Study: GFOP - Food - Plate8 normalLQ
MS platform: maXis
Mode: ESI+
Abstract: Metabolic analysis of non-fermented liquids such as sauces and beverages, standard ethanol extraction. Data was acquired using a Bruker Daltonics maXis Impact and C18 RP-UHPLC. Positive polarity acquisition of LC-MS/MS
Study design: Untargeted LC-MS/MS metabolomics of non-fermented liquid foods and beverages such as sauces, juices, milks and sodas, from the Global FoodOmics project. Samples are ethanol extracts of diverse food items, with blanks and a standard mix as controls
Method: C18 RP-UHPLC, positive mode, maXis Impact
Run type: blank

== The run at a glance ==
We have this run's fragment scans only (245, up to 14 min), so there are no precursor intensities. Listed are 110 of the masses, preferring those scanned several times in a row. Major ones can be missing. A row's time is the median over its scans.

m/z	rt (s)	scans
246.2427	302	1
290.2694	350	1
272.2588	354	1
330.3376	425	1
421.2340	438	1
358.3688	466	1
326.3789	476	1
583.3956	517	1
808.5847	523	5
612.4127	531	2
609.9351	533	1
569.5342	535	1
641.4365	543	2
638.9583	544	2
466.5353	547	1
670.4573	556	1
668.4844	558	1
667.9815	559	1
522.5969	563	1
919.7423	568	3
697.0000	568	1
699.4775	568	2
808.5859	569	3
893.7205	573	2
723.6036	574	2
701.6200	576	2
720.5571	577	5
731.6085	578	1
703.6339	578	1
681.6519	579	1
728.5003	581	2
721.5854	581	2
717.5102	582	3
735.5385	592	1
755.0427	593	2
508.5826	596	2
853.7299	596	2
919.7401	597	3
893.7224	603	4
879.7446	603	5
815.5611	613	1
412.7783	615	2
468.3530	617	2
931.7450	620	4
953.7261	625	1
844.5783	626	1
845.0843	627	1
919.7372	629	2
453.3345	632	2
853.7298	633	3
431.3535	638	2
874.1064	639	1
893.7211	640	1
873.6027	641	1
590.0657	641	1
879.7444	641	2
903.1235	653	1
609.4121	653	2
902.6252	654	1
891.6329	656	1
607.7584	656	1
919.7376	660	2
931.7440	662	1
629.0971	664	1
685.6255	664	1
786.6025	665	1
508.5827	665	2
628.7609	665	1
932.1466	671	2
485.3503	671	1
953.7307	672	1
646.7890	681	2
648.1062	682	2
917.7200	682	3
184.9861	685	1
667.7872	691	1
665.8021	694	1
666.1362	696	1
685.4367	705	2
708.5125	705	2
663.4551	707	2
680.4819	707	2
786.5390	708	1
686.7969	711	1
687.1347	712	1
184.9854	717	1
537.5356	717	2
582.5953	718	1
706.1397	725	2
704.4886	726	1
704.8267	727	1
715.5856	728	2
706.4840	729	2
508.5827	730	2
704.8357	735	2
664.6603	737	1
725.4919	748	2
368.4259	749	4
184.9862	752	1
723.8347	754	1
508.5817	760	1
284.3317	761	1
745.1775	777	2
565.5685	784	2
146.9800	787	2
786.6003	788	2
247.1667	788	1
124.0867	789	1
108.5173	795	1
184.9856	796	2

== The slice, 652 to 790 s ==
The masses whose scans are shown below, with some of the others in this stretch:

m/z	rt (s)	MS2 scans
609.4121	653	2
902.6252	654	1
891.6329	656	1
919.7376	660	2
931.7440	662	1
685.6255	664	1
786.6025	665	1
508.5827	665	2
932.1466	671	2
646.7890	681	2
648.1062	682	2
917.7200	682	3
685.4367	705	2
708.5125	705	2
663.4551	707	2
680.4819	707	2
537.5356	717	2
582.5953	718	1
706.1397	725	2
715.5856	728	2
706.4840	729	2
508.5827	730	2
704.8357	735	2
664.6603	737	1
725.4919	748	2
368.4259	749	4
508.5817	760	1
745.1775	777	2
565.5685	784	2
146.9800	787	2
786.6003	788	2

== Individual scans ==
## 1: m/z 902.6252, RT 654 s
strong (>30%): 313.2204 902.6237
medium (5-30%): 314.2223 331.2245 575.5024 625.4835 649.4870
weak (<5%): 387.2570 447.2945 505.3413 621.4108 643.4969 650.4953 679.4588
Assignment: No formula scored well. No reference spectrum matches.

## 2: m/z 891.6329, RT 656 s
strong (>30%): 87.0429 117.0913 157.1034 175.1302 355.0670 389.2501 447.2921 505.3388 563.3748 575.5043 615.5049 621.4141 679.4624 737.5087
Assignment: By mass alone: 117.0913 C6H13O2+. No formula scored well. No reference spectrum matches.

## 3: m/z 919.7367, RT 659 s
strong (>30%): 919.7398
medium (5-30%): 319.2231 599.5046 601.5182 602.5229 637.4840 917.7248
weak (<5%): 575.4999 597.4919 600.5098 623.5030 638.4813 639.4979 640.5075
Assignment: Ion formula probably C57H100NaO7+. Estimated probability 0.90. Class: Glycerolipids.
Peak formulas, by exact mass: 319.2231 C18H32NaO3+; 599.5046 C39H67O4+; 637.4840 C41H65O5+; 919.7398 C57H100NaO7+ precursor

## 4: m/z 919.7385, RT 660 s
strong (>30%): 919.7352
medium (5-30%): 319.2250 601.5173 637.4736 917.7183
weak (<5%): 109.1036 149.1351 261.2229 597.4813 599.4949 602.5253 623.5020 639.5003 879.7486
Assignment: Ion formula probably C57H100NaO7+.

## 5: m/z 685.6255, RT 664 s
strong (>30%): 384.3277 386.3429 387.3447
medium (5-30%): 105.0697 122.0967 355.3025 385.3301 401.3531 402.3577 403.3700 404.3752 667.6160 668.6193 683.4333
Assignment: Ion formula probably C44H81N2O3+. Estimated probability 0.59.
Chance of each structure for C44H80N2O3 [M+H]+: CCCCCCCCCCCCCCCCCC(=O)NCc1cccc(CNC(=O)CCCCCCCCCCC(O)CCCCCC)c1, p=0.26; other, p=0.74
Peak formulas, by exact mass: 105.0697 C8H9+; 122.0967 C8H12N+; 384.3277 C26H42NO+; 386.3429 C26H44NO+; 401.3531 C26H45N2O+; 403.3700 C26H47N2O+; 667.6160 C44H79N2O2+ loss of H2O

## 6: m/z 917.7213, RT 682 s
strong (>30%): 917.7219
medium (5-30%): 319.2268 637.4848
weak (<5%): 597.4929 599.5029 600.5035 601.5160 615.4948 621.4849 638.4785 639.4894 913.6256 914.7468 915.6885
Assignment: Ion formula probably C57H98NaO7+.
Peak formulas, by exact mass: 319.2268 C20H31O3+; 637.4848 C41H65O5+; 917.7219 C57H98NaO7+ precursor

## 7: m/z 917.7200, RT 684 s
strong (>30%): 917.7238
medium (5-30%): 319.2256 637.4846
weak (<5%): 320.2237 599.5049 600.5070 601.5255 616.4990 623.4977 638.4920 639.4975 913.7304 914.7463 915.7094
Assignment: Ion formula probably C57H98NaO7+.
Peak formulas, by exact mass: 599.5049 C39H67O4+; 623.4977 C39H68NaO4+; 637.4846 C41H65O5+; 638.4920 C41H66O5+•; 917.7238 C57H98NaO7+ precursor

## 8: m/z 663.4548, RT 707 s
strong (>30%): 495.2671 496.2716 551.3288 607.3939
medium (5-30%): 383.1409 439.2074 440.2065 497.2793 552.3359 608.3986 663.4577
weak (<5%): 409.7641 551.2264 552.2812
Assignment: Putatively Tris(2,4-di-tert-butylphenyl)phosphate (C42H63O4P, [M+H]+): CC(C)(C)c1ccc(OP(=O)(Oc2ccc(C(C)(C)C)cc2C(C)(C)C)Oc2ccc(C(C)(C)C)cc2C(C)(C)C)c(C(C)(C)C)c1. Belongs to Organic phosphoric acids and derivatives.
Peak formulas, by exact mass: 383.1409 C22H24O4P+; 495.2671 C30H40O4P+ loss of C12H24; 551.3288 C34H48O4P+ loss of C8H16; 552.3359 C34H49O4P+•; 607.3939 C38H56O4P+ loss of C4H8; 663.4577 C42H64O4P+ precursor

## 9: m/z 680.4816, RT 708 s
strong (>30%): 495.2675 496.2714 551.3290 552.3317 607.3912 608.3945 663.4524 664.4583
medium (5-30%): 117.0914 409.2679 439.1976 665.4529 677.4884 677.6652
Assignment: Comes out with scan 8, and together they fit one molecule, C42H63O4P, as [M+H]+ there and [M+NH4]+ here. [M+NH4]+ of C42H63O4P, probably Tris(2,4-di-tert-butylphenyl)phosphate, CC(C)(C)c1ccc(OP(=O)(Oc2ccc(C(C)(C)C)cc2C(C)(C)C)Oc2ccc(C(C)(C)C)cc2C(C)(C)C)c(C(C)(C)C)c1. Estimated probability 0.82. Class: Organic phosphoric acids and derivatives.
Chance of each structure for C42H63O4P [M+NH4]+: Tris(2,4-di-tert-butylphenyl)phosphate, CC(C)(C)c1ccc(OP(=O)(Oc2ccc(C(C)(C)C)cc2C(C)(C)C)Oc2ccc(C(C)(C)C)cc2C(C)(C)C)c(C(C)(C)C)c1, p=0.82; other, p=0.18
Peak formulas, by exact mass: 495.2675 C30H40O4P+ loss of C12H27N; 551.3290 C34H48O4P+ loss of C8H19N; 607.3912 C38H56O4P+ loss of C4H11N; 663.4524 C42H64O4P+ loss of NH3; 664.4583 C42H65O4P+•

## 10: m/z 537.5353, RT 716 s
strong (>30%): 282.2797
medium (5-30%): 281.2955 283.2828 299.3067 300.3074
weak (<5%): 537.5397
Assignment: [M+H]+ of C34H68N2O2; a weak lead is N-[2-(hexadecanoylamino)ethyl]hexadecanamide, CCCCCCCCCCCCCCCC(=O)NCCNC(=O)CCCCCCCCCCCCCCC or something close to it. Estimated probability 0.68. Class: Fatty Acyls.
Peak formulas, by exact mass: 281.2955 C18H37N2+; 282.2797 C18H36NO+; 299.3067 C18H39N2O+; 537.5397 C34H69N2O2+ precursor

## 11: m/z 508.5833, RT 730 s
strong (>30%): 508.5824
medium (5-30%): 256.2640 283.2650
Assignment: Ion formula probably C35H74N+. A better scan would help confirm this.

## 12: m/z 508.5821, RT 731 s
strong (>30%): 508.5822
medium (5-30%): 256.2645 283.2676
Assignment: Ion formula probably C35H74N+. A better scan would help confirm this.

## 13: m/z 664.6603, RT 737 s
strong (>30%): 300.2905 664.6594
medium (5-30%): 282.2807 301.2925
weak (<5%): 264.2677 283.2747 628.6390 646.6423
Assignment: The ion is C43H86NO3+. Estimated probability 0.93. Class: Sphingolipids.
Peak formulas, by exact mass: 264.2677 C18H34N+; 300.2905 C18H38NO2+; 628.6390 C43H82NO+ loss of 2 H2O; 664.6594 C43H86NO3+ precursor

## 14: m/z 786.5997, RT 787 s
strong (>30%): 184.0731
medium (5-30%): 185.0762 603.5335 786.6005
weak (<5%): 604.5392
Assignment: [M+H]+ of PC 36:2, C44H84NO8P (rule-based lipid annotation). Only the total of carbons and double bonds is known.
Peak formulas, by exact mass: 184.0731 C5H15NO4P+; 603.5335 C39H71O4+ loss of C5H14NO4P; 786.6005 C44H85NO8P+ precursor

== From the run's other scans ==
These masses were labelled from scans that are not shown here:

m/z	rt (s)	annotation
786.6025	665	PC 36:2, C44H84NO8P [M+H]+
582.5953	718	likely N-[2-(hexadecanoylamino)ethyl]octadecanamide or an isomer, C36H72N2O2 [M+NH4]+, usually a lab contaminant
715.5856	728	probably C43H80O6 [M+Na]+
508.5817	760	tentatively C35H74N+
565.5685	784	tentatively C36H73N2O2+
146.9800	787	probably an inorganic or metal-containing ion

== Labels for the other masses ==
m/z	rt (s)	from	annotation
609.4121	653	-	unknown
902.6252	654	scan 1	unknown
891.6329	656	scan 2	unknown
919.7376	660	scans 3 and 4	tentatively C57H100NaO7+
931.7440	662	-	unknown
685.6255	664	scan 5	tentatively C44H81N2O3+
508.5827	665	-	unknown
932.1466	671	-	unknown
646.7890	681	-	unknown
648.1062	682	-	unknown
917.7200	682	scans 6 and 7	tentatively C57H98NaO7+
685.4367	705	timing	probably [M+Na]+ of the molecule that gives 663.4551 (putatively Tris(2,4-di-tert-butylphenyl)phosphate), usually a lab contaminant
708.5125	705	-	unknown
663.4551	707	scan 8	putatively Tris(2,4-di-tert-butylphenyl)phosphate, C42H63O4P [M+H]+, usually a lab contaminant
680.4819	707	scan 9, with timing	probably [M+NH4]+ of the molecule that gives 663.4551 (putatively Tris(2,4-di-tert-butylphenyl)phosphate), usually a lab contaminant
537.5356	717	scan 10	tentatively N-[2-(hexadecanoylamino)ethyl]hexadecanamide or an isomer, C34H68N2O2 [M+H]+, usually a lab contaminant
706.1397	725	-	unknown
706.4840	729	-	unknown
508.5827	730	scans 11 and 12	tentatively C35H74N+
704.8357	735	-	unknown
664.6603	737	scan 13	C43H86NO3+
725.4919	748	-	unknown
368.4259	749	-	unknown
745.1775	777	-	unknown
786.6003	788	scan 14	PC 36:2, C44H84NO8P [M+H]+

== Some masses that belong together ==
- At 707 s, 3 masses probably come from one molecule, putatively Tris(2,4-di-tert-butylphenyl)phosphate (C42H63O4P), usually a lab contaminant: 663.4551 [M+H]+, 685.4367 [M+Na]+ and 680.4819 [M+NH4]+.